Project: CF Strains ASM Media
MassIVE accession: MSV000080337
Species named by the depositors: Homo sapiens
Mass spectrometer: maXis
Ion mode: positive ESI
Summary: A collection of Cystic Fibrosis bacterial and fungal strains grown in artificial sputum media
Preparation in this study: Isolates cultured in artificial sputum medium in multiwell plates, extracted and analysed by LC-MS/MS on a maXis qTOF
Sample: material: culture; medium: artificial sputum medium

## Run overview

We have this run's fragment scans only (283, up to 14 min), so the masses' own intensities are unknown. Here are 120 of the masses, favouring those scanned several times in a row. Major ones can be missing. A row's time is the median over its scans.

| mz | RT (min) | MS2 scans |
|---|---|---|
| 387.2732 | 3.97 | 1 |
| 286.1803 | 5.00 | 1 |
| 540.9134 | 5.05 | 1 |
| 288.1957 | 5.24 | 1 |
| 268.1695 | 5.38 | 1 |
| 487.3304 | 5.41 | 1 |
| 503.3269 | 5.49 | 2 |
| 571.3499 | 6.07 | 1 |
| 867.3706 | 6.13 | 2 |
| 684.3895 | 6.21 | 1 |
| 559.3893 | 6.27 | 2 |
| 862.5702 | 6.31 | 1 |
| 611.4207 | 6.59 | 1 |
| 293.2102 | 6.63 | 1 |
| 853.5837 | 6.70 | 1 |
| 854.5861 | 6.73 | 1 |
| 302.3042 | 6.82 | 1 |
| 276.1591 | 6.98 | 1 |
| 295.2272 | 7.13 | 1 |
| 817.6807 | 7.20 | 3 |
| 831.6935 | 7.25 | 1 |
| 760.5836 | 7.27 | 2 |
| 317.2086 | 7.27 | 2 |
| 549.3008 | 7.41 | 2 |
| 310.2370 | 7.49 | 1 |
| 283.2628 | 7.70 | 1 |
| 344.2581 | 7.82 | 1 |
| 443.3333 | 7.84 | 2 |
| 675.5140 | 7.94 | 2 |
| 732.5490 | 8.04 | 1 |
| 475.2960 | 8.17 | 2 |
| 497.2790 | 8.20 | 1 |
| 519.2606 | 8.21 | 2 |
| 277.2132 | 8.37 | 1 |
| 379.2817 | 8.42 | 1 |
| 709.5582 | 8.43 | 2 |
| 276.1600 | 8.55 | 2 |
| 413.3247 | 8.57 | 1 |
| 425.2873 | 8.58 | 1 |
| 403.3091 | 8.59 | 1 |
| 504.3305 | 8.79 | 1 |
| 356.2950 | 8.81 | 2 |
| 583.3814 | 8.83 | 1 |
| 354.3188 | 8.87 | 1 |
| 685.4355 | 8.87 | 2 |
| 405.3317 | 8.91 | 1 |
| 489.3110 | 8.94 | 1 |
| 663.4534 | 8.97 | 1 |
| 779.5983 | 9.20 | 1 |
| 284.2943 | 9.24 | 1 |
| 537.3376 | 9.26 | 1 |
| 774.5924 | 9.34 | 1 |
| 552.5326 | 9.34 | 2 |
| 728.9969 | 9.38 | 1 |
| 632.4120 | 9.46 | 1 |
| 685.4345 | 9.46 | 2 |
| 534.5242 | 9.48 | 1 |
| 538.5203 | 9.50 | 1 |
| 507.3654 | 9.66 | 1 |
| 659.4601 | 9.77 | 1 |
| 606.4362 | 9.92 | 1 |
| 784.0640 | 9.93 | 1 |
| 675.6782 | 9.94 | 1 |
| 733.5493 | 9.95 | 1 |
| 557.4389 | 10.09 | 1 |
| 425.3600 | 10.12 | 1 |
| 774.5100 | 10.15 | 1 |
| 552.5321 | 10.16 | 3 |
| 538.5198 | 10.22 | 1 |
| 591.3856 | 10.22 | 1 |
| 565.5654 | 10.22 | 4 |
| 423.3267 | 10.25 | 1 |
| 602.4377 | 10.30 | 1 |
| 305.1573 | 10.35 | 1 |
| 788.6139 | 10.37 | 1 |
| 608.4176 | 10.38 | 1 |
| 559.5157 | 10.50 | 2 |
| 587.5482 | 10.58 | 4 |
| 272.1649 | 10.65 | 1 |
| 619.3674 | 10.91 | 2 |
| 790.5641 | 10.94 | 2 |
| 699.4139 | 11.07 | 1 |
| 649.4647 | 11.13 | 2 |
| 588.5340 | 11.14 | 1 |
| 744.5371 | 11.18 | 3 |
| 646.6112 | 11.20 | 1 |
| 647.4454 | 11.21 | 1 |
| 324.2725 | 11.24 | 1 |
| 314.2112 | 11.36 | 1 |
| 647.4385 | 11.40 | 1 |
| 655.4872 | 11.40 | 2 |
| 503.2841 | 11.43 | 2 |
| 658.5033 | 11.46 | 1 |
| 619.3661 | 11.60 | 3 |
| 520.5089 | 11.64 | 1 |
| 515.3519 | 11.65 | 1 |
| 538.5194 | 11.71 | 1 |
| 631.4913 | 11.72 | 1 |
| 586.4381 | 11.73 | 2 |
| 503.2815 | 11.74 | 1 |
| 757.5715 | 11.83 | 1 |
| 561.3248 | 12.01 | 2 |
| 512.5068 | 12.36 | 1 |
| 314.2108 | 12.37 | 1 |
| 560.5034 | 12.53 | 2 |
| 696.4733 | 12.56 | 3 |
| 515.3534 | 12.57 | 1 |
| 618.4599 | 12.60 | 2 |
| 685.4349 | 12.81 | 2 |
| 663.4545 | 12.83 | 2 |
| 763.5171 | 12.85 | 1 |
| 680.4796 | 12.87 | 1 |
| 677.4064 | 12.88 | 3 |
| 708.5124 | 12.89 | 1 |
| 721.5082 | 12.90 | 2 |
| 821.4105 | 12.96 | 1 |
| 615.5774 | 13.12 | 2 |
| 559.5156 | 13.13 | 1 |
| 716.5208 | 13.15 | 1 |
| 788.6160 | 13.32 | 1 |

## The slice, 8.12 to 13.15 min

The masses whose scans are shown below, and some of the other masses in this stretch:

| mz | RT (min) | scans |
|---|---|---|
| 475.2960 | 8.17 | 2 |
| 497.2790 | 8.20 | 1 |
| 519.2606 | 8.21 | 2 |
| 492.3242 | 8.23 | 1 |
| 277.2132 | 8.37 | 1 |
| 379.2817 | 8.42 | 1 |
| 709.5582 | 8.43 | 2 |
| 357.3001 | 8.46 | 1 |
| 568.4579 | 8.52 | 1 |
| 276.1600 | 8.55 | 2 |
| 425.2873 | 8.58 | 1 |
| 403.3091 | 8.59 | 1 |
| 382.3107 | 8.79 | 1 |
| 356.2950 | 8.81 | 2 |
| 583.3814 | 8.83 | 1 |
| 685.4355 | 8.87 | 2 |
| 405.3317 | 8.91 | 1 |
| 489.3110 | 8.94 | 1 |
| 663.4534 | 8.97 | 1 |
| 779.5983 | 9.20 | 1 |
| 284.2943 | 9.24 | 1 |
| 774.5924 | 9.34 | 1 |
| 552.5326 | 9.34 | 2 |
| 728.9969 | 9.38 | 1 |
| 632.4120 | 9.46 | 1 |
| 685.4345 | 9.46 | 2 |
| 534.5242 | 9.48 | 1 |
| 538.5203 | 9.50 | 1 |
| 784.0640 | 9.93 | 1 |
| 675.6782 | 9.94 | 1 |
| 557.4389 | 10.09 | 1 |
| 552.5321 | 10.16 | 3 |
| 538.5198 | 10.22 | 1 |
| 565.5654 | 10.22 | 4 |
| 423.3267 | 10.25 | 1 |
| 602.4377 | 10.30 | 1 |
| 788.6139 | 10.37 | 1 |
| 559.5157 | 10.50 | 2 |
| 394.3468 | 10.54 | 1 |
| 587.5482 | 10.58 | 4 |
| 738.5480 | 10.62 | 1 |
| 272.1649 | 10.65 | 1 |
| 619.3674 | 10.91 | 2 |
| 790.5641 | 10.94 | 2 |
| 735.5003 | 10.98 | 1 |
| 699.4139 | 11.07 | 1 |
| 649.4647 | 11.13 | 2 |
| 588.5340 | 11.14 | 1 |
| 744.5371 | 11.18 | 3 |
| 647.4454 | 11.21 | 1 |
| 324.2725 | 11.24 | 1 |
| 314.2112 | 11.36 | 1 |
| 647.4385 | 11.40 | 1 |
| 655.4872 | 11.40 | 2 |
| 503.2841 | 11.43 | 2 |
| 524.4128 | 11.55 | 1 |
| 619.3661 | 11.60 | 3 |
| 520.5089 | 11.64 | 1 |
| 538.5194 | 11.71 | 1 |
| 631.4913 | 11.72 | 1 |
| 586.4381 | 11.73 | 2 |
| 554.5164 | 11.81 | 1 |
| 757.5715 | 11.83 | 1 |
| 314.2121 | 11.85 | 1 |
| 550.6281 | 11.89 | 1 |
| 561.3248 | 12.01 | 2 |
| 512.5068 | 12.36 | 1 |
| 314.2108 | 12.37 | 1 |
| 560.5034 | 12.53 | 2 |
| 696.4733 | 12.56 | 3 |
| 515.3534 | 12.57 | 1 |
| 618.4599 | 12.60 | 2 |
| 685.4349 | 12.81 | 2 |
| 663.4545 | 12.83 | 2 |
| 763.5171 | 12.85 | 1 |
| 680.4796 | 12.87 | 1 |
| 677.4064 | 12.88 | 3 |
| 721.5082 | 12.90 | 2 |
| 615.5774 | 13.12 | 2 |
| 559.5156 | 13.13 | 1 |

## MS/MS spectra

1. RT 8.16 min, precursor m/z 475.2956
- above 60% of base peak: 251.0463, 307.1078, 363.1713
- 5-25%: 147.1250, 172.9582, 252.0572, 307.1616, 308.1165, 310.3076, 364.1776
[M+H]+ of C28H43O4P; best candidate, uncertain: bis(2,4-ditert-butylphenyl) hydrogen phosphate, CC(C)(C)c1ccc(OP(=O)(O)Oc2ccc(C(C)(C)C)cc2C(C)(C)C)c(C(C)(C)C)c1. (p = 0.63).
Peaks:
  363.1713: C20H28O4P+
  307.1078: C16H20O4P+
  251.0463: C12H12O4P+
Possible structures for C28H43O4P [M+H]+ (probability):
  bis(2,4-ditert-butylphenyl) hydrogen phosphate, CC(C)(C)c1ccc(OP(=O)(O)Oc2ccc(C(C)(C)C)cc2C(C)(C)C)c(C(C)(C)C)c1, p=0.63
  not listed, p=0.37

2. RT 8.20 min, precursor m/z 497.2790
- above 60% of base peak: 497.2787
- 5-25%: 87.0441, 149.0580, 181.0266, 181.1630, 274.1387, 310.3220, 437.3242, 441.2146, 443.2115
Comes out with scan 1, and the two masses fit one molecule, C28H43O4P, as [M+H]+ there and [M+Na]+ here. The ion is then C28H43NaO4P+.

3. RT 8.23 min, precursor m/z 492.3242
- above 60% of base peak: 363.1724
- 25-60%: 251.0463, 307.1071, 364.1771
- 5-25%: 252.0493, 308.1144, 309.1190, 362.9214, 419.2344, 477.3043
Elutes with scan 1, and together they fit one molecule, C28H43O4P, as [M+H]+ there and [M+NH4]+ here. The ion is then C28H47NO4P+.
Peaks:
  419.2344: C24H36O4P+ (loss of C4H11N)
  363.1724: C20H28O4P+
  307.1071: C16H20O4P+
  251.0463: C12H12O4P+

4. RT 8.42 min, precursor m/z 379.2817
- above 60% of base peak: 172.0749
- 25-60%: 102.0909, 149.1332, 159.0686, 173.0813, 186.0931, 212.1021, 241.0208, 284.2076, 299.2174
Composition C21H40NaO4+; not identified further. This ion alone may not settle the call. Some main peaks are unassigned, so the spectrum may be mixed.

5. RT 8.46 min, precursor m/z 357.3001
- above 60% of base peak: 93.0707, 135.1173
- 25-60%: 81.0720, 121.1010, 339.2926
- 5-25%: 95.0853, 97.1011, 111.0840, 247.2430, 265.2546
Tentative: MG 18:1 (C21H40O4, [M+H]+).
Peaks:
  265.2546: C18H33O+ (loss of C3H8O3)
  247.2430: C18H31+
  135.1173: C10H15+
  121.1010: C9H13+
  97.1011: C7H13+
  95.0853: C7H11+
  93.0707: C7H9+

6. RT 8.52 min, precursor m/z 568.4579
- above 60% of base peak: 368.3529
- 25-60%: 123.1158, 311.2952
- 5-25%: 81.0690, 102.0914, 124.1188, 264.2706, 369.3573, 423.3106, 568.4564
Best ion formula, uncertain: C33H62NO6+. (p = 0.54).
Peaks:
  568.4564: C33H62NO6+ (precursor)
  423.3106: C25H43O5+
  368.3529: C23H46NO2+
  311.2952: C20H39O2+
  264.2706: C18H34N+
  123.1158: C9H15+
  102.0914: C5H12NO+
  81.0690: C6H9+

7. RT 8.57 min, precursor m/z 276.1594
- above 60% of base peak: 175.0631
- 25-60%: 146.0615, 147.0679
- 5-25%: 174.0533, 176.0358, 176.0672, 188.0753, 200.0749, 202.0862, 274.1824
Likely formula C16H21NO3 ([M+H]+, ion C16H22NO3+). (p = 0.87).
Peaks:
  202.0862: C12H12NO2+ (loss of C4H10O)
  176.0358: C9H6NO3+

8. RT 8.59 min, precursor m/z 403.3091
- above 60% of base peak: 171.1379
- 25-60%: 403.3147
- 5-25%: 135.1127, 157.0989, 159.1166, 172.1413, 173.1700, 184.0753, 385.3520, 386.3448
Small ions: 159.1166 C12H15+.

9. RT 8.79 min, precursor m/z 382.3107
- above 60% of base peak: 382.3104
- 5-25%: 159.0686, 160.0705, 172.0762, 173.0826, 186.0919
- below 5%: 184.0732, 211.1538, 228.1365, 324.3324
Best ion formula, uncertain: C26H40NO+. (p = 0.81).
Peaks:
  382.3104: C26H40NO+ (precursor)
  228.1365: C15H18NO+
  186.0919: C12H12NO+
  172.0762: C11H10NO+
Possible structures for C26H39NO [M+H]+ (probability):
  2-[(E)-dodec-1-enyl]-1-pentylquinolin-4-one, CCCCCCCCCCC=Cc1cc(=O)c2ccccc2n1CCCCC, p=0.07
  1-propyl-2-[(E)-tetradec-1-enyl]quinolin-4-one, CCCCCCCCCCCCC=Cc1cc(=O)c2ccccc2n1CCC, p=0.06
  not listed, p=0.87

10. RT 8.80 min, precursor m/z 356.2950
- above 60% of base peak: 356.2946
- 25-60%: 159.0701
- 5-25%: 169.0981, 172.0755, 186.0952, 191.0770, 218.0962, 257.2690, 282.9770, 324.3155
Composition C24H38NO+; not identified further. This scan alone may not settle the call.

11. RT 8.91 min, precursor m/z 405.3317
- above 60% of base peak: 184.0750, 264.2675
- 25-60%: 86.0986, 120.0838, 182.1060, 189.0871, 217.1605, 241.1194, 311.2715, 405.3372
Ranked ion formulas (unconfirmed): C21H45N2O5+ 0.16.

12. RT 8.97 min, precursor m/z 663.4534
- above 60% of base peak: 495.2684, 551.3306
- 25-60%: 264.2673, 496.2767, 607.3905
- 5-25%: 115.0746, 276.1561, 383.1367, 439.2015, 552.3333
Likely formula C42H63O4P ([M+H]+, ion C42H64O4P+).

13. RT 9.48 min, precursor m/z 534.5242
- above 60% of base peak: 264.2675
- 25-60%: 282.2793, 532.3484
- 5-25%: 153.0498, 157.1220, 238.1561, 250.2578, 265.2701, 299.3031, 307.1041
Fragments are those of a ceramide. Mass fits Cer 18:1;O2/17:0, C35H69NO3, as [M+H-H2O]+.
Peaks:
  282.2793: C18H36NO+
  264.2675: C18H34N+
  157.1220: C9H17O2+

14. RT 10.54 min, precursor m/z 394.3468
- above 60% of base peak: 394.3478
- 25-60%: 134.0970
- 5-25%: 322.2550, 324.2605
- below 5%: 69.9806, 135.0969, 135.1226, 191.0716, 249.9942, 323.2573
Tentatively DODPA, CC(C)(C)CC(C)(C)c1ccc(Nc2ccc(C(C)(C)CC(C)(C)C)cc2)cc1 or a related isomer (C28H43N, [M+H]+).

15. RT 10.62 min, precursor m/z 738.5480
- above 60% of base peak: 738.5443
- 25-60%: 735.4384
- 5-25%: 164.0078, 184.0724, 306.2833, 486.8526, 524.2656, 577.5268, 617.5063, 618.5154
Composition C40H77NNaO9+; not identified further. This ion alone may not settle the call.

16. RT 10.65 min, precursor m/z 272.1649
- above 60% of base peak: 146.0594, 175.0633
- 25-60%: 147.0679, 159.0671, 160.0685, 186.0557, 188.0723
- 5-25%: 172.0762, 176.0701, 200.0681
Likely formula C17H21NO2 ([M+H]+, ion C17H22NO2+). (p = 0.79).
Peaks:
  188.0723: C11H10NO2+ (loss of C6H12)
  186.0557: C11H8NO2+ (loss of C6H14)
  176.0701: C10H10NO2+ (loss of C7H12)
  172.0762: C11H10NO+
  146.0594: C9H8NO+

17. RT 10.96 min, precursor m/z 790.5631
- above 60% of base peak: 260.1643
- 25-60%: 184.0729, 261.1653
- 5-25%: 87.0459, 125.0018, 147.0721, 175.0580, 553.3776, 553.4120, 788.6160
Tentatively the lipid PC 34:2;O2 (C42H81NO10P, [M]+). (p = 0.57).
Peaks:
  553.4120: C32H57O7+
  260.1643: C16H22NO2+
  184.0729: C5H15NO4P+

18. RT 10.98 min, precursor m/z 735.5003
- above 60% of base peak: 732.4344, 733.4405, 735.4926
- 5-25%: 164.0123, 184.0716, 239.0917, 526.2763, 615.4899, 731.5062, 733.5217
Best ion formula, uncertain: C40H73NaO8P+. This ion alone may not settle the call. Some main peaks are unassigned, so the spectrum may be mixed.

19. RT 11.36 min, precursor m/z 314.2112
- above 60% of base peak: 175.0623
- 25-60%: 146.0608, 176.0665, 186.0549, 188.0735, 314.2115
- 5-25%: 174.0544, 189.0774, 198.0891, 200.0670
Likely formula C20H27NO2 ([M+H]+, ion C20H28NO2+). (p = 0.85).
Peaks:
  314.2115: C20H28NO2+ (precursor)
  186.0549: C11H8NO2+
  174.0544: C10H8NO2+
  146.0608: C9H8NO+
Possible structures for C20H27NO2 [M+H]+ (probability):
  CCCCCCCCC=CCc1[nH]c2ccccc2c(=O)c1O (in silico), p=0.15
  1-hydroxy-2-[(Z)-undec-4-enyl]quinolin-4-one, CCCCCCC=CCCCc1cc(=O)c2ccccc2n1O, p=0.04
  not listed, p=0.81

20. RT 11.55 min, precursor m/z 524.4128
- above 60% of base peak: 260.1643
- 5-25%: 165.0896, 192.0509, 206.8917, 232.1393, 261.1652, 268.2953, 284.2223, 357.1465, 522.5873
Best ion formula, uncertain: C34H54NO3+. This scan alone may not settle the call. (p = 0.73).
Peaks:
  284.2223: C16H30NO3+
  260.1643: C16H22NO2+

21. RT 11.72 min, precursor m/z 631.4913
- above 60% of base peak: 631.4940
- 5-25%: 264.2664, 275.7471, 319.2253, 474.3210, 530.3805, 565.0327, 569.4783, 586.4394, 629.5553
Best ion formula, uncertain: C37H68NaO6+. This scan alone may not settle the call. Some main peaks are unassigned, so the spectrum may be mixed.

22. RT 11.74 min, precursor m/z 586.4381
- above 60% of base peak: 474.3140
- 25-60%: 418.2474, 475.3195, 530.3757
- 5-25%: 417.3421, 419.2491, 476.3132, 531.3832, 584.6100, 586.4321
Likely formula C36H60NO3P ([M+H]+, ion C36H61NO3P+). This scan alone may not settle the call. (p = 0.77).
Peaks:
  586.4321: C36H61NO3P+ (precursor)
  530.3757: C32H53NO3P+ (loss of C4H8)
  474.3140: C28H45NO3P+
  418.2474: C24H37NO3P+
Possible structures for C36H60NO3P [M+H]+ (probability):
  CCCCN(CCCC)P(=O)(Oc1ccc(C(C)(C)C)cc1C(C)(C)C)Oc1ccc(C(C)(C)C)cc1C(C)(C)C (in silico), p=0.09
  CC(C)(C)c1cc(C(C)(C)C)c(OP(N)(=O)Oc2c(C(C)(C)C)cc(C(C)(C)C)cc2C(C)(C)C)c(C(C)(C)C)c1 (in silico), p=0.03
  not listed, p=0.88

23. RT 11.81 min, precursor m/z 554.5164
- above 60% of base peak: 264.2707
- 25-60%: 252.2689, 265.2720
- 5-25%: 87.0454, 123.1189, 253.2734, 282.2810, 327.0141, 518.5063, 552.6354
Probably Cer 34:1;O3, C34H67NO4, as [M+H]+. (p = 0.74).
Peaks:
  282.2810: C18H36NO+
  264.2707: C18H34N+
  252.2689: C17H34N+
  87.0454: C4H7O2+

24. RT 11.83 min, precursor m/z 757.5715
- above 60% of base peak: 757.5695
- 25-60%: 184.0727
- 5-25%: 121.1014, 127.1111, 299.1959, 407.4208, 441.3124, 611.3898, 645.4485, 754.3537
Best ion formula, uncertain: C45H78N2O5P+. This scan alone may not settle the call.

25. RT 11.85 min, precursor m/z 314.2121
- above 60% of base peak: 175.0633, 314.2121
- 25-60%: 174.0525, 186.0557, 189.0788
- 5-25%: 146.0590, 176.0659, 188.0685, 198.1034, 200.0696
Likely formula C20H27NO2 ([M+H]+, ion C20H28NO2+). (p = 0.78).
Peaks:
  314.2121: C20H28NO2+ (precursor)
  200.0696: C12H10NO2+
  186.0557: C11H8NO2+
  146.0590: C9H8NO+
Possible structures for C20H27NO2 [M+H]+ (probability):
  1-hydroxy-2-[(Z)-undec-4-enyl]quinolin-4-one, CCCCCCC=CCCCc1cc(=O)c2ccccc2n1O, p=0.19
  not listed, p=0.81

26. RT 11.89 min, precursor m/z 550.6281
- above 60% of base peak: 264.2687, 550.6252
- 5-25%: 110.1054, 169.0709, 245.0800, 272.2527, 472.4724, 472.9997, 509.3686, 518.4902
Best ion formula, uncertain: C38H80N+. Some main peaks are unassigned, so the spectrum may be mixed.

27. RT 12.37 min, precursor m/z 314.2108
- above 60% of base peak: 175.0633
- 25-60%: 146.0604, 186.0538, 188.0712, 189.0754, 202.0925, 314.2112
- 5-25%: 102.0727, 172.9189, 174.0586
Likely formula C20H27NO2 ([M+H]+, ion C20H28NO2+).

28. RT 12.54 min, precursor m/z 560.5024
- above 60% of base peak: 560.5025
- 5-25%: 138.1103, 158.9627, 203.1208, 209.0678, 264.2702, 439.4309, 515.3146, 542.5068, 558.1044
Composition C34H67NNaO3+; not identified further. This ion alone may not settle the call.

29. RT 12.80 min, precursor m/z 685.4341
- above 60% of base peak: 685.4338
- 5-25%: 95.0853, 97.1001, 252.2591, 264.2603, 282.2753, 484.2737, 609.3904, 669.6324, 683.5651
Composition C42H63NaO4P+; not identified further. This ion alone may not settle the call.

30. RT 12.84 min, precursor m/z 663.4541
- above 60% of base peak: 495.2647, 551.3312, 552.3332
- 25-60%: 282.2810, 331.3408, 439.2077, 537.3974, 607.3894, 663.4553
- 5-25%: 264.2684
Tentatively Tris(2,4-di-tert-butylphenyl)phosphate, CC(C)(C)c1ccc(OP(=O)(Oc2ccc(C(C)(C)C)cc2C(C)(C)C)Oc2ccc(C(C)(C)C)cc2C(C)(C)C)c(C(C)(C)C)c1 or a related isomer (C42H63O4P, [M+H]+).

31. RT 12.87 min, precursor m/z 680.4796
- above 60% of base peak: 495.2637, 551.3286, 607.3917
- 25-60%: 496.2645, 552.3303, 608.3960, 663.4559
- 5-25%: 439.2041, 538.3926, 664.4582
Appears at about the same time as scan 30, and together they fit one molecule, C42H63O4P, as [M+H]+ there and [M+NH4]+ here. The ion is then C42H67NO4P+.
Peaks:
  663.4559: C42H64O4P+ (loss of NH3)
  607.3917: C38H56O4P+ (loss of C4H11N)
  551.3286: C34H48O4P+
  496.2645: C29H39NO4P+
  495.2637: C30H40O4P+
  439.2041: C26H32O4P+

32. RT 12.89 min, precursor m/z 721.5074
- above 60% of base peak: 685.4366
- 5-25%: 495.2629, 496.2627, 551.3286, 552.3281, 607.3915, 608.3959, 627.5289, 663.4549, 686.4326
Best ion formula, uncertain: C44H70N2O4P+. This ion alone may not settle the call. (p = 0.82).
Peaks:
  663.4549: C42H64O4P+ (loss of C2H6N2)
  627.5289: C43H67N2O+ (loss of CH3O3P)
  607.3915: C38H56O4P+
  552.3281: C33H47NO4P+
  551.3286: C34H48O4P+
  496.2627: C29H39NO4P+
  495.2629: C30H40O4P+

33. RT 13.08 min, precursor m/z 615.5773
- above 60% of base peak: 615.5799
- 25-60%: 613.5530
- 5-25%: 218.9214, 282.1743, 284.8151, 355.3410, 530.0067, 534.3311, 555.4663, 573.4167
Best ion formula, uncertain: C38H76N2NaO2+. This ion alone may not settle the call. Some main peaks are unassigned, so the spectrum may be mixed.

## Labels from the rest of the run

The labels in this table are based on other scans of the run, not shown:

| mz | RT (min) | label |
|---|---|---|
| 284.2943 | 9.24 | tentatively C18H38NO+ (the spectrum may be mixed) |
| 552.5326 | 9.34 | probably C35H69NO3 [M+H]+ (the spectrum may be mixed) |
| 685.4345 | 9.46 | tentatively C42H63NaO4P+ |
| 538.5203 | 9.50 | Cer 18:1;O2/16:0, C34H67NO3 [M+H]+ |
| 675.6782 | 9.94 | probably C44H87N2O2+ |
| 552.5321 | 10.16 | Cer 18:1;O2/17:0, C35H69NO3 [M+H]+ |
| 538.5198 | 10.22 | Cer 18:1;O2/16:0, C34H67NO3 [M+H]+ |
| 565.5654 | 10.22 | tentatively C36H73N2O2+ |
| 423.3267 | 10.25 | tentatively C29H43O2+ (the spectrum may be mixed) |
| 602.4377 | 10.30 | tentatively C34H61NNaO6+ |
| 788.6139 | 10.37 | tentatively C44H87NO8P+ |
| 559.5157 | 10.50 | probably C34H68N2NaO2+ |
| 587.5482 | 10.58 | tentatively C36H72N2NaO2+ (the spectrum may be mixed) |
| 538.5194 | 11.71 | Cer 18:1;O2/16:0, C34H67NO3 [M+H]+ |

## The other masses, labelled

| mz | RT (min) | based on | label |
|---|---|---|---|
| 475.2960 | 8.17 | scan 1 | tentatively bis(2,4-ditert-butylphenyl) hydrogen phosphate, C28H43O4P [M+H]+, usually a lab contaminant |
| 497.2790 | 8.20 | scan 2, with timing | probably [M+Na]+ of the molecule that gives 475.2960 (C28H43O4P), usually a lab contaminant |
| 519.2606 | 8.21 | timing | probably [M+2Na-H]+ of the molecule that gives 475.2960 (C28H43O4P), usually a lab contaminant |
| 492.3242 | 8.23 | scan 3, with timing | probably [M+NH4]+ of the molecule that gives 475.2960 (C28H43O4P), usually a lab contaminant |
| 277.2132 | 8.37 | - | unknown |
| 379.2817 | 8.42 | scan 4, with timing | probably [M+Na]+ of the molecule that gives 357.3001 (tentatively MG 18:1 or an isomer) |
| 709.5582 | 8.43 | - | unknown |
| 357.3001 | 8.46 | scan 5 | tentatively MG 18:1 or an isomer, C21H40O4 [M+H]+ |
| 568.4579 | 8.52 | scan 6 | tentatively C33H62NO6+ |
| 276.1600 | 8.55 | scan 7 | probably C16H21NO3 [M+H]+ |
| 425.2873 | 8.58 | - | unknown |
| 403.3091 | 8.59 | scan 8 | unknown |
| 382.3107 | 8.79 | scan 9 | tentatively C26H40NO+ |
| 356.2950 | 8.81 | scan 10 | probably C24H38NO+ |
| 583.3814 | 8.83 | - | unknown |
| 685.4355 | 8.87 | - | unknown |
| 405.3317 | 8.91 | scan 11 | unknown |
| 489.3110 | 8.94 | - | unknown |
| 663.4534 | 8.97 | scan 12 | probably C42H63O4P [M+H]+ |
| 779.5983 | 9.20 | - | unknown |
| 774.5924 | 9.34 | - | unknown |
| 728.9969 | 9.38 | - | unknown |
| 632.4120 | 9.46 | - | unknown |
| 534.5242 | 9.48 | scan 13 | Cer 18:1;O2/17:0, C35H69NO3 [M+H-H2O]+ |
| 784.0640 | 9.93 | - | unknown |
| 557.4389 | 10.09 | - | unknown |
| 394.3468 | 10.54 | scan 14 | tentatively DODPA or an isomer, C28H43N [M+H]+, usually a lab contaminant |
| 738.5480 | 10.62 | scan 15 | probably C40H77NNaO9+ |
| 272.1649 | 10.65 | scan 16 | probably C17H21NO2 [M+H]+ |
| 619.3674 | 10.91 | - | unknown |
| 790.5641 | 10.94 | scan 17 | tentatively PC 34:2;O2, C42H81NO10P [M]+ |
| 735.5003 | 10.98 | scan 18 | tentatively C40H73NaO8P+ (the spectrum may be mixed) |
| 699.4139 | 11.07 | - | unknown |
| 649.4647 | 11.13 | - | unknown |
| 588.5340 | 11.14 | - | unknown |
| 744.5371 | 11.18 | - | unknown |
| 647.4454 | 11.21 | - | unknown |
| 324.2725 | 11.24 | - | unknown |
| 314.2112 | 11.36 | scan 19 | probably C20H27NO2 [M+H]+ |
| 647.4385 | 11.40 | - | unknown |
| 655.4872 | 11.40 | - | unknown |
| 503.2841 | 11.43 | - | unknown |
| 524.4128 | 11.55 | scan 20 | tentatively C34H54NO3+ |
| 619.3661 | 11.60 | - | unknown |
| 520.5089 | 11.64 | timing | probably [M+H-H2O]+ of the molecule that gives 538.5194 (Cer 18:1;O2/16:0) |
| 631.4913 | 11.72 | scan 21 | tentatively C37H68NaO6+ (the spectrum may be mixed) |
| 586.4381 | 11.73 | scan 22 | probably C36H60NO3P [M+H]+ |
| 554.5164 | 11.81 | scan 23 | likely Cer 34:1;O3, C34H67NO4 [M+H]+ |
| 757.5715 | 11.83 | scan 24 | tentatively C45H78N2O5P+ |
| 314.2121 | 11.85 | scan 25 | probably C20H27NO2 [M+H]+ |
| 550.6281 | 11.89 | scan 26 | tentatively C38H80N+ (the spectrum may be mixed) |
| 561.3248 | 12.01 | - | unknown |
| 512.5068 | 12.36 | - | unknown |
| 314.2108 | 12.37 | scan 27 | probably C20H27NO2 [M+H]+ |
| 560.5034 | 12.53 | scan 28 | probably C34H67NNaO3+ |
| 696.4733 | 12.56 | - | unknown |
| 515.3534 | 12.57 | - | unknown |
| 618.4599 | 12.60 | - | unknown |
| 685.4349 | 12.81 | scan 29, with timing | probably [M+Na]+ of the molecule that gives 663.4545 (tentatively Tris(2,4-di-tert-butylphenyl)phosphate or an isomer), usually a lab contaminant |
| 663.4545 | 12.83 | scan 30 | tentatively Tris(2,4-di-tert-butylphenyl)phosphate or an isomer, C42H63O4P [M+H]+, usually a lab contaminant |
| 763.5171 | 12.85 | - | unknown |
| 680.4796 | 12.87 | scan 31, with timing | probably [M+NH4]+ of the molecule that gives 663.4545 (tentatively Tris(2,4-di-tert-butylphenyl)phosphate or an isomer), usually a lab contaminant |
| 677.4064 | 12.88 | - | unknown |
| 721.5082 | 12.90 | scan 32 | tentatively C44H70N2O4P+ |
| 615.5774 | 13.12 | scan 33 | tentatively C38H76N2NaO2+ (the spectrum may be mixed) |
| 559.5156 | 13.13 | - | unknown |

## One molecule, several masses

- At 8.17 min, 4 masses probably come from one molecule, tentatively bis(2,4-ditert-butylphenyl) hydrogen phosphate (C28H43O4P), usually a lab contaminant: 475.2960 [M+H]+, 497.2790 [M+Na]+, 492.3242 [M+NH4]+ and 519.2606 [M+2Na-H]+.
- At 8.46 min, 2 masses probably come from one molecule, tentatively MG 18:1 or an isomer (C21H40O4): 357.3001 [M+H]+ and 379.2817 [M+Na]+.
- At 11.71 min, 2 masses probably come from one molecule, Cer 18:1;O2/16:0 (C34H67NO3): 538.5194 [M+H]+ and 520.5089 [M+H-H2O]+.
- At 12.83 min, 3 masses probably come from one molecule, tentatively Tris(2,4-di-tert-butylphenyl)phosphate or an isomer (C42H63O4P), usually a lab contaminant: 663.4545 [M+H]+, 685.4349 [M+Na]+ and 680.4796 [M+NH4]+.